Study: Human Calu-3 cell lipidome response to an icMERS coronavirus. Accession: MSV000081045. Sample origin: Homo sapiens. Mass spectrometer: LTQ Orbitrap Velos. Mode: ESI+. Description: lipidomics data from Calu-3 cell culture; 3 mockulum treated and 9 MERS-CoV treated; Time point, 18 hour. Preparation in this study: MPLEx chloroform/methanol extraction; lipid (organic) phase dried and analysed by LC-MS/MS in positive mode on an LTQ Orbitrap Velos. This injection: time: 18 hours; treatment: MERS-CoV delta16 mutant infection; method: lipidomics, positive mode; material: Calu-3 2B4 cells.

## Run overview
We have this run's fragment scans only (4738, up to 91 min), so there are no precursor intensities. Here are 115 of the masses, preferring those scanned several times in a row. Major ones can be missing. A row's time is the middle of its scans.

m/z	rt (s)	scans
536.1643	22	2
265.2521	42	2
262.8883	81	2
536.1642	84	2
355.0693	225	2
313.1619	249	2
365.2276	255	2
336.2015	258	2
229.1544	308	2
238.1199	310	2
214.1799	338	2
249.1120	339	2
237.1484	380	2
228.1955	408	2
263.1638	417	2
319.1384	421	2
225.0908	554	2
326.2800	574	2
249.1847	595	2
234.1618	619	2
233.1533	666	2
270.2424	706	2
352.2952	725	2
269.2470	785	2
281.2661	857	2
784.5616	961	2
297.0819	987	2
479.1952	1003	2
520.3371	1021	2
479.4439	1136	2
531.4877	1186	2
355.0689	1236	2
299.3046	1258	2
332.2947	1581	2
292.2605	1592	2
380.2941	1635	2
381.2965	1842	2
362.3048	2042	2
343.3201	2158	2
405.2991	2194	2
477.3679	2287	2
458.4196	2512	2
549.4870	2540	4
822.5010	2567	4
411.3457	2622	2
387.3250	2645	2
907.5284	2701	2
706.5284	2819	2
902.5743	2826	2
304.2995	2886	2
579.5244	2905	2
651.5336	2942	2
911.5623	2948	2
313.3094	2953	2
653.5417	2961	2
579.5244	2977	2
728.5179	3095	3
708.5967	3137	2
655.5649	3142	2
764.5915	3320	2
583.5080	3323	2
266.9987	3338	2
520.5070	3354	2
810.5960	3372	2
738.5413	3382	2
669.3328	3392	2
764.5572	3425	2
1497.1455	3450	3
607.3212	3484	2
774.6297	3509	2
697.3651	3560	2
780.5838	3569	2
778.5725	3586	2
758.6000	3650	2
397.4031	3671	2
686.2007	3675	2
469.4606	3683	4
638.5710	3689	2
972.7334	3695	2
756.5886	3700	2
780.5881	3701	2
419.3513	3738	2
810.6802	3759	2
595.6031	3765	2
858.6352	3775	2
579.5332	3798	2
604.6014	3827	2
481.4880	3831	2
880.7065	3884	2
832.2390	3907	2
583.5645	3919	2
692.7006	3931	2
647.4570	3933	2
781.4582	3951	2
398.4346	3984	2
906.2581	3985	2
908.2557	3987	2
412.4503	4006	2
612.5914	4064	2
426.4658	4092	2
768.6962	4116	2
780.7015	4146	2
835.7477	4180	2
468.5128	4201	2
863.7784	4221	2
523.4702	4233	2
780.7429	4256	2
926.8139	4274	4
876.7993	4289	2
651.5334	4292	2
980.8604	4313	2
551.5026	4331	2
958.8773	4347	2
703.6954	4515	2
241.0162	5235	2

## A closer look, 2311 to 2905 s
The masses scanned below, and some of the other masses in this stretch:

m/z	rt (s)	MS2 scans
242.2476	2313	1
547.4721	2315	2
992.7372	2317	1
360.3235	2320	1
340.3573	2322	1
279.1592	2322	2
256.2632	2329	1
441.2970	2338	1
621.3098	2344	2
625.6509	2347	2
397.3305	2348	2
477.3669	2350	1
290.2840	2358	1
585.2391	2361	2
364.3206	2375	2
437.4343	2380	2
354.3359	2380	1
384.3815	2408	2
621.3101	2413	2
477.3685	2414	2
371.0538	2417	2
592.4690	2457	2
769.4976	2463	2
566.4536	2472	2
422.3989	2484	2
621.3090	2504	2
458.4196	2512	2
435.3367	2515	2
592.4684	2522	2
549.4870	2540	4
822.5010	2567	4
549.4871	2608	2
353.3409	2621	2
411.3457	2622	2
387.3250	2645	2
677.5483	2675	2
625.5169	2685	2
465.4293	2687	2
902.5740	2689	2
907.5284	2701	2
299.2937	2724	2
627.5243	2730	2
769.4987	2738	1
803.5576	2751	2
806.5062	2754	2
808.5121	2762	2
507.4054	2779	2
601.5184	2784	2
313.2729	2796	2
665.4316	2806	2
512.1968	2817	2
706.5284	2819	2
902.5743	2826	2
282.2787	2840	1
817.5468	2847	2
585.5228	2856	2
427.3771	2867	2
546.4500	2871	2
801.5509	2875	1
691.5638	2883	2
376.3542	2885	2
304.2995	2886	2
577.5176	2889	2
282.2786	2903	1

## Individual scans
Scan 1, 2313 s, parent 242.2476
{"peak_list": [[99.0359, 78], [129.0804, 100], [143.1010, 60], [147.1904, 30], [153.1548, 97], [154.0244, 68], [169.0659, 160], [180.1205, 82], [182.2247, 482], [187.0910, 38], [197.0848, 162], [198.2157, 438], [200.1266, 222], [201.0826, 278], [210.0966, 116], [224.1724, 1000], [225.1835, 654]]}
Tentative composition C15H32NO+. This scan alone may not settle the call. Some main peaks are unassigned, so the spectrum may be mixed.

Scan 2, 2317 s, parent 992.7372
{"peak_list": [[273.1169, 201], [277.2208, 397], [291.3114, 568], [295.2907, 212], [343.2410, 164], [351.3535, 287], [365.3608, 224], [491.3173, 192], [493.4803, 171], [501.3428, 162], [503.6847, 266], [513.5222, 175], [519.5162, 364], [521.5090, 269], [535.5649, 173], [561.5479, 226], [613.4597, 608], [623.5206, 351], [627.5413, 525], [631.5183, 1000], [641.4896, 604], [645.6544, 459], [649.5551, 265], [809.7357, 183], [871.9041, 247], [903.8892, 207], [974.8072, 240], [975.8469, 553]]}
Tentative composition C57H102NO12+.

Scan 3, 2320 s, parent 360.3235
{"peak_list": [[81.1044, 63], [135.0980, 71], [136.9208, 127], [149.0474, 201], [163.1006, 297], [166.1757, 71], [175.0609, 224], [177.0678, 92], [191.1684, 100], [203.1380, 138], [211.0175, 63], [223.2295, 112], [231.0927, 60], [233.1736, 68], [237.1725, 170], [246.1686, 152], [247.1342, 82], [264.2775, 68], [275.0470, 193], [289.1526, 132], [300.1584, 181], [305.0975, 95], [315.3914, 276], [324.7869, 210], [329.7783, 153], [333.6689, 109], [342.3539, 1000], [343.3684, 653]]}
The ion is C22H43NNaO+. Another ion of the same compound would help confirm this. Some main peaks are unassigned, so the spectrum may be mixed.

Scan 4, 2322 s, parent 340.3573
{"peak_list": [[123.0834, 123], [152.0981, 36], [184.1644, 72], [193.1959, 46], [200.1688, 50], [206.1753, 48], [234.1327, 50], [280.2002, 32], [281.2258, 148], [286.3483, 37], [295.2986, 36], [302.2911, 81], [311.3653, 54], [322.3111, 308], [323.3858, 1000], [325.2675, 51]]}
Tentative composition C22H46NO+. This scan alone may not settle the call. Some main peaks are unassigned, so the spectrum may be mixed.

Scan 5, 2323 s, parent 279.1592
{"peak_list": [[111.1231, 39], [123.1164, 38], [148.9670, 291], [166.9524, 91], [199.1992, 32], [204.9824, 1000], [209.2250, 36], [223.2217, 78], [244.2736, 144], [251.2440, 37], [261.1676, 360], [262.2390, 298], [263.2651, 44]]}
Tentative composition C16H23O4+. This scan alone may not settle the call. Some main peaks are unassigned, so the spectrum may be mixed.

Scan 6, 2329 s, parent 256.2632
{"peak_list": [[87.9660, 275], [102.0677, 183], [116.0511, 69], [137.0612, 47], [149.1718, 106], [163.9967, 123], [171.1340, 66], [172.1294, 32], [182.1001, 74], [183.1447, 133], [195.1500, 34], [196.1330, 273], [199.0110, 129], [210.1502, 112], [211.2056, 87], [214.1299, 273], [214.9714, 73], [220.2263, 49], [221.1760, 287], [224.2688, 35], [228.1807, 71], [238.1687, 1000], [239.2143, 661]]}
Tentative composition C16H34NO+. Some main peaks are unassigned, so the spectrum may be mixed.

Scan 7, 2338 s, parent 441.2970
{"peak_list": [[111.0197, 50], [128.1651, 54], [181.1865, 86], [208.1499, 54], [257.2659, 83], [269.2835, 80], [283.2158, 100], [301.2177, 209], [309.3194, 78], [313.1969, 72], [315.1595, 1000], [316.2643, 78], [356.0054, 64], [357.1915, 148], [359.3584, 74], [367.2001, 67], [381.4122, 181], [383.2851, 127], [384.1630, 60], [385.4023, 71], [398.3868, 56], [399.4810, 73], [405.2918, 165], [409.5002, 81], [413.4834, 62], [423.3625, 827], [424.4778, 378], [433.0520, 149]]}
Tentative composition C26H42NaO4+.

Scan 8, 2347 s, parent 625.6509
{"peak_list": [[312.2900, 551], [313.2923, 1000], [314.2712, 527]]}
Tentative composition C40H83N2O2+. The selected precursor is its M+2 isotope peak.

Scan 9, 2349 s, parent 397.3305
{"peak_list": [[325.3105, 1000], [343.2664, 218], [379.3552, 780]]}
Tentative composition C24H45O4+. This scan alone may not settle the call. Estimated probability 0.82.
Fragment ions: m/z 325.3105 C21H41O2+ (loss of C3H4O2)

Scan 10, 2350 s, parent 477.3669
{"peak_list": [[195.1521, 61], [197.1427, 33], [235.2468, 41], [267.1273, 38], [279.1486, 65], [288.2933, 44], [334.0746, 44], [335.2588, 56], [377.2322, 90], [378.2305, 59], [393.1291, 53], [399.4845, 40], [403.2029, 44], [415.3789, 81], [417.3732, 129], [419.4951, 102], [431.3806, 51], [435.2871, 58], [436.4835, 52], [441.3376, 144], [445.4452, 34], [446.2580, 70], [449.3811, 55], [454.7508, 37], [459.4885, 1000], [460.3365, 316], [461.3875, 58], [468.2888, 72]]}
Tentative composition C28H49N2O4+. This scan alone may not settle the call. Some main peaks are unassigned, so the spectrum may be mixed.

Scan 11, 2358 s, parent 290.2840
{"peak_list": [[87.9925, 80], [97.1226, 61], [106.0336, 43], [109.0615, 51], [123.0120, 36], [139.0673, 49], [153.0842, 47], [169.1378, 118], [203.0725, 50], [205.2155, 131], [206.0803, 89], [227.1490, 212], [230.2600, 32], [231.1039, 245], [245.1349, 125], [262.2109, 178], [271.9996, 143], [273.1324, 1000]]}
Tentative composition C20H36N+. This scan alone may not settle the call. Some main peaks are unassigned, so the spectrum may be mixed.

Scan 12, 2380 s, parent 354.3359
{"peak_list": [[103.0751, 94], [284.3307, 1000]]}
C22H44NO2+; most likely C22H43NO2 as [M+H]+. No structure assigned. Estimated probability 0.73.
Fragment ions: m/z 103.0751 C5H11O2+ | m/z 284.3307 C19H42N+ (loss of C3H2O2)

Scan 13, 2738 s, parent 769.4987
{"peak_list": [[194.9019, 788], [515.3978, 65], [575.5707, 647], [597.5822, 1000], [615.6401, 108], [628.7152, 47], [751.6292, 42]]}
Tentative composition C40H75NaO10P+. Another ion of the same compound would help confirm this. Some main peaks are unassigned, so the spectrum may be mixed.

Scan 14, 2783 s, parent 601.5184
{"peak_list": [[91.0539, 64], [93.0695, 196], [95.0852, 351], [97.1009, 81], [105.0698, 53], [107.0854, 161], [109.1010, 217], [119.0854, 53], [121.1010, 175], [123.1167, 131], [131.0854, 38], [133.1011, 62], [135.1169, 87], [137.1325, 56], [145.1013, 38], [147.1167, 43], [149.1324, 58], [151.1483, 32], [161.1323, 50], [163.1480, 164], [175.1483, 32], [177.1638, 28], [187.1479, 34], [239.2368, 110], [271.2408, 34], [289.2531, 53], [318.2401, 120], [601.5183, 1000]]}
C39H69O4+; most likely C39H70O5 as [M+H-H2O]+. No structure assigned. Estimated probability 0.96. Likely class: Glycerolipids.
Fragment ions: m/z 91.0539 C7H7+ | m/z 93.0695 C7H9+ | m/z 95.0852 C7H11+ | m/z 97.1009 C7H13+ | m/z 105.0698 C8H9+ | m/z 107.0854 C8H11+ | m/z 109.1010 C8H13+ | m/z 119.0854 C9H11+ | m/z 121.1010 C9H13+ | m/z 123.1167 C9H15+ | m/z 131.0854 C10H11+ | m/z 133.1011 C10H13+ | m/z 135.1169 C10H15+ | m/z 137.1325 C10H17+ | m/z 145.1013 C11H13+ | m/z 147.1167 C11H15+ | m/z 149.1324 C11H17+ | m/z 151.1483 C11H19+ | m/z 161.1323 C12H17+ | m/z 163.1480 C12H19+ | m/z 175.1483 C13H19+ | m/z 177.1638 C13H21+ | m/z 187.1479 C14H19+ | m/z 239.2368 C16H31O+ | m/z 271.2408 C20H31+ | m/z 289.2531 C20H33O+ | m/z 601.5183 C39H69O4+ (precursor)

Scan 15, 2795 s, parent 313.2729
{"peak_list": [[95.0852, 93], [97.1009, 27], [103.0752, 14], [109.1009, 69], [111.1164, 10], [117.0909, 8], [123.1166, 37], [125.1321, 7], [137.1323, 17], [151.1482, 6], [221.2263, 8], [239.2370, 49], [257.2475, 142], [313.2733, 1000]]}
The ion is C19H37O3+. Estimated probability 1.00. Likely class: Glycerolipids.
Fragment ions: m/z 95.0852 C7H11+ | m/z 97.1009 C7H13+ | m/z 103.0752 C5H11O2+ | m/z 109.1009 C8H13+ | m/z 111.1164 C8H15+ | m/z 117.0909 C6H13O2+ | m/z 123.1166 C9H15+ | m/z 125.1321 C9H17+ | m/z 137.1323 C10H17+ | m/z 151.1482 C11H19+ | m/z 221.2263 C16H29+ (loss of C3H8O3) | m/z 239.2370 C16H31O+ (loss of C3H6O2) | m/z 257.2475 C16H33O2+ (loss of C3H4O) | m/z 313.2733 C19H37O3+ (precursor)

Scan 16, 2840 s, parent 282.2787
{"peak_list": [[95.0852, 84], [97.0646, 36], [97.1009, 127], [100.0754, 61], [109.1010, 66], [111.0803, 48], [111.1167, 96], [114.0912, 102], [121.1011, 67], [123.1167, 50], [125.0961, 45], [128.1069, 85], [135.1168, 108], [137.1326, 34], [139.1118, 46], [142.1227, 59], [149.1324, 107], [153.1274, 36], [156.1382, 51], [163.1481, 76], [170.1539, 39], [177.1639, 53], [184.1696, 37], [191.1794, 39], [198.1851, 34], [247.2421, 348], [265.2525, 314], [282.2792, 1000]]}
C18H35NO, seen as [M+H]+: FA 18:1 amide. Class: fatty acid amide.
Fragment ions: m/z 95.0852 C7H11+ | m/z 97.0646 C6H9O+ | m/z 97.1009 C7H13+ | m/z 100.0754 C5H10NO+ | m/z 109.1010 C8H13+ | m/z 111.0803 C7H11O+ | m/z 111.1167 C8H15+ | m/z 114.0912 C6H12NO+ | m/z 121.1011 C9H13+ | m/z 123.1167 C9H15+ | m/z 125.0961 C8H13O+ | m/z 128.1069 C7H14NO+ | m/z 135.1168 C10H15+ | m/z 137.1326 C10H17+ | m/z 139.1118 C9H15O+ | m/z 142.1227 C8H16NO+ | m/z 149.1324 C11H17+ | m/z 153.1274 C10H17O+ | m/z 156.1382 C9H18NO+ | m/z 170.1539 C10H20NO+ | m/z 184.1696 C11H22NO+ (loss of C7H14) | m/z 198.1851 C12H24NO+ (loss of C6H12) | m/z 247.2421 C18H31+ (loss of H2O + NH3) | m/z 265.2525 C18H33O+ (loss of NH3) | m/z 282.2792 C18H36NO+ (precursor)

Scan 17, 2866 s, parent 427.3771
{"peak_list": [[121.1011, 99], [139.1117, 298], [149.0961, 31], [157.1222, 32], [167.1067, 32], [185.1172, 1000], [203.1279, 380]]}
C26H51O4+; most likely C26H50O4 as [M+H]+. No structure assigned. Estimated probability 1.00. Likely class: Fatty Acyls.
Chance of each structure for C26H50O4 [M+H]+: bis (2ethylhexyl) sebacate, CCCCC(CC)COC(=O)CCCCCCCCC(=O)OCC(CC)CCCC (22%) | Dioctyl sebacate, CCCCCCCCOC(=O)CCCCCCCCC(=O)OCCCCCCCC (9%) | other (69%)
Fragment ions: m/z 121.1011 C9H13+ | m/z 139.1117 C9H15O+ | m/z 185.1172 C10H17O3+ | m/z 203.1279 C10H19O4+

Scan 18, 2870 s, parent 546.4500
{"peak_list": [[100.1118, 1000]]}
The ion is C34H60NO4+. Estimated probability 0.95.
Fragment ions: m/z 100.1118 C6H14N+

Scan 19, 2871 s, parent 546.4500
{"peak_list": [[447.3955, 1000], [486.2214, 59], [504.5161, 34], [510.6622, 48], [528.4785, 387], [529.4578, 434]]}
The ion is C34H60NO4+. This scan alone may not settle the call.

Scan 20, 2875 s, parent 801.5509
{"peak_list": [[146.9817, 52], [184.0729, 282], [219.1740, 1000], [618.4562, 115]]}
Tentative composition C48H73N4O6+. Another ion of the same compound would help confirm this. Estimated probability 0.60.
Fragment ions: m/z 219.1740 C15H23O+ | m/z 618.4562 C43H58N2O+•

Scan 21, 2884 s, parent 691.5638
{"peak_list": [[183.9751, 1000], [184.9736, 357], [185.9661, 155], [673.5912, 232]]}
Reads as inorganic or metal-containing ion. Estimated probability 0.65.

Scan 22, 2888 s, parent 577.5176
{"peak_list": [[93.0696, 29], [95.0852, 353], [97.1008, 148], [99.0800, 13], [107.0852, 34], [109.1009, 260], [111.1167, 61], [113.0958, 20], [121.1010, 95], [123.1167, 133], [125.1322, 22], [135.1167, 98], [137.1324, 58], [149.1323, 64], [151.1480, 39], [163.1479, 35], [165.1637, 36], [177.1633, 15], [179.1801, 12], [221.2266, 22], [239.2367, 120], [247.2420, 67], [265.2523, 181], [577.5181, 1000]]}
The ion is C37H69O4+. Estimated probability 1.00. Likely class: Glycerolipids.
Fragment ions: m/z 93.0696 C7H9+ | m/z 95.0852 C7H11+ | m/z 97.1008 C7H13+ | m/z 107.0852 C8H11+ | m/z 109.1009 C8H13+ | m/z 111.1167 C8H15+ | m/z 113.0958 C7H13O+ | m/z 121.1010 C9H13+ | m/z 123.1167 C9H15+ | m/z 125.1322 C9H17+ | m/z 135.1167 C10H15+ | m/z 137.1324 C10H17+ | m/z 149.1323 C11H17+ | m/z 151.1480 C11H19+ | m/z 163.1479 C12H19+ | m/z 165.1637 C12H21+ | m/z 177.1633 C13H21+ | m/z 221.2266 C16H29+ | m/z 239.2367 C16H31O+ | m/z 247.2420 C18H31+ | m/z 265.2523 C18H33O+ | m/z 577.5181 C37H69O4+ (precursor)

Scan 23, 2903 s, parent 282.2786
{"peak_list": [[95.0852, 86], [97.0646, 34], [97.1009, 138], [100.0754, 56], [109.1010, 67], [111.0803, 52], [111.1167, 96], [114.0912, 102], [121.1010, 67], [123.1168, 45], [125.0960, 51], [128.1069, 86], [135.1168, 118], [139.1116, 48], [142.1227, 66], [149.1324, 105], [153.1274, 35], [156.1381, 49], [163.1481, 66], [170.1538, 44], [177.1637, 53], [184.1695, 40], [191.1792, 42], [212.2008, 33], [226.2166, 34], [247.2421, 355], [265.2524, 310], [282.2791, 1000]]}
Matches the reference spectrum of FA 18:1 amide: C18H35NO, ion [M+H]+. Class: fatty acid amide.
Fragment ions: m/z 95.0852 C7H11+ | m/z 97.0646 C6H9O+ | m/z 97.1009 C7H13+ | m/z 100.0754 C5H10NO+ | m/z 109.1010 C8H13+ | m/z 111.0803 C7H11O+ | m/z 111.1167 C8H15+ | m/z 114.0912 C6H12NO+ | m/z 121.1010 C9H13+ | m/z 123.1168 C9H15+ | m/z 125.0960 C8H13O+ | m/z 128.1069 C7H14NO+ | m/z 135.1168 C10H15+ | m/z 139.1116 C9H15O+ | m/z 142.1227 C8H16NO+ | m/z 149.1324 C11H17+ | m/z 153.1274 C10H17O+ | m/z 156.1381 C9H18NO+ | m/z 170.1538 C10H20NO+ | m/z 184.1695 C11H22NO+ (loss of C7H14) | m/z 212.2008 C13H26NO+ (loss of C5H10) | m/z 226.2166 C14H28NO+ (loss of C4H8) | m/z 247.2421 C18H31+ (loss of H2O + NH3) | m/z 265.2524 C18H33O+ (loss of NH3) | m/z 282.2791 C18H36NO+ (precursor)

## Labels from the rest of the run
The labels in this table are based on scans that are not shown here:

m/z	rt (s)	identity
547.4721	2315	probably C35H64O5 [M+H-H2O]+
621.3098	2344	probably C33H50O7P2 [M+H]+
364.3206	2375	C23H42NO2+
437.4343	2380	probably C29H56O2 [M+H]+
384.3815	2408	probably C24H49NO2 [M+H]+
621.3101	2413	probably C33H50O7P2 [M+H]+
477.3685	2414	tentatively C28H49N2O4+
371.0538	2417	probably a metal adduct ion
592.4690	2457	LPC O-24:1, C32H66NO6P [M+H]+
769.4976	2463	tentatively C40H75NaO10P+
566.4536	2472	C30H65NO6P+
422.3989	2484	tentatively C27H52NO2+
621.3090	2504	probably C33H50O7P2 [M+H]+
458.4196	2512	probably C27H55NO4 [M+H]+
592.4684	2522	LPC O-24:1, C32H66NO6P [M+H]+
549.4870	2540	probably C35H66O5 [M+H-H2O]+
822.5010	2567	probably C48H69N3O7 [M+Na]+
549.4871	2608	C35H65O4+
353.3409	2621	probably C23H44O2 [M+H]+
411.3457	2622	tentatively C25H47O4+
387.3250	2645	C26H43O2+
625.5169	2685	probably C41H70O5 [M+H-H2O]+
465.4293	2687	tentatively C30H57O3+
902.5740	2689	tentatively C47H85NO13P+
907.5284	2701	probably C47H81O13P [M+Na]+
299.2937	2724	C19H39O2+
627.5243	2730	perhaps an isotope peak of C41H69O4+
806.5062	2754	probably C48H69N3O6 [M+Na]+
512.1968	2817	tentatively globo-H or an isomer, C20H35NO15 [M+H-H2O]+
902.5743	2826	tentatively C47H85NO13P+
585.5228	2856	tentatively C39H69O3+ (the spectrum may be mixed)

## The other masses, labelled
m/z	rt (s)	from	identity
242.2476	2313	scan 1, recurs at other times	tentatively C15H32NO+ (the spectrum may be mixed) (perhaps background, or a peak's tail)
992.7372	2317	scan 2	tentatively C57H102NO12+
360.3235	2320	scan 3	probably C22H43NNaO+ (the spectrum may be mixed)
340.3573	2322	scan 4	tentatively C22H46NO+ (the spectrum may be mixed)
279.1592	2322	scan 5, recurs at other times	tentatively C16H23O4+ (the spectrum may be mixed) (perhaps background, or a peak's tail)
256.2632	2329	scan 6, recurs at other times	tentatively C16H34NO+ (the spectrum may be mixed) (perhaps background, or a peak's tail)
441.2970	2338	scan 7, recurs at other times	tentatively C26H42NaO4+ (perhaps background, or a peak's tail)
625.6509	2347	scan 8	perhaps an isotope peak of C40H83N2O2+
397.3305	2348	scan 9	tentatively C24H45O4+
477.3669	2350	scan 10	tentatively C28H49N2O4+ (the spectrum may be mixed)
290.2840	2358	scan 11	tentatively C20H36N+ (the spectrum may be mixed)
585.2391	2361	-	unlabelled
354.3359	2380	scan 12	probably C22H43NO2 [M+H]+
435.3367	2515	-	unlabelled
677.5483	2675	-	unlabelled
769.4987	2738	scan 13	tentatively C40H75NaO10P+ (the spectrum may be mixed)
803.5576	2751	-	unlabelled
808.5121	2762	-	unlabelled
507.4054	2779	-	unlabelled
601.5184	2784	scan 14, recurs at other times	probably C39H70O5 [M+H-H2O]+ (perhaps background, or a peak's tail)
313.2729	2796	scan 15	C19H37O3+
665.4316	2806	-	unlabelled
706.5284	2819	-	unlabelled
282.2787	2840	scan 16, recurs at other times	putatively FA 18:1 amide, C18H35NO [M+H]+, usually a lab contaminant (perhaps background, or a peak's tail)
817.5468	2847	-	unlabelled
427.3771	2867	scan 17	probably C26H50O4 [M+H]+
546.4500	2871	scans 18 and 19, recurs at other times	C34H60NO4+ (perhaps background, or a peak's tail)
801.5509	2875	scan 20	tentatively C48H73N4O6+
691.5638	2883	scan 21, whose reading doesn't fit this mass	unlabelled
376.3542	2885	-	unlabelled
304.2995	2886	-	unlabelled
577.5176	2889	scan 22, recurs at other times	C37H69O4+ (perhaps background, or a peak's tail)
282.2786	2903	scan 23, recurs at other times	putatively FA 18:1 amide, C18H35NO [M+H]+, usually a lab contaminant (perhaps background, or a peak's tail)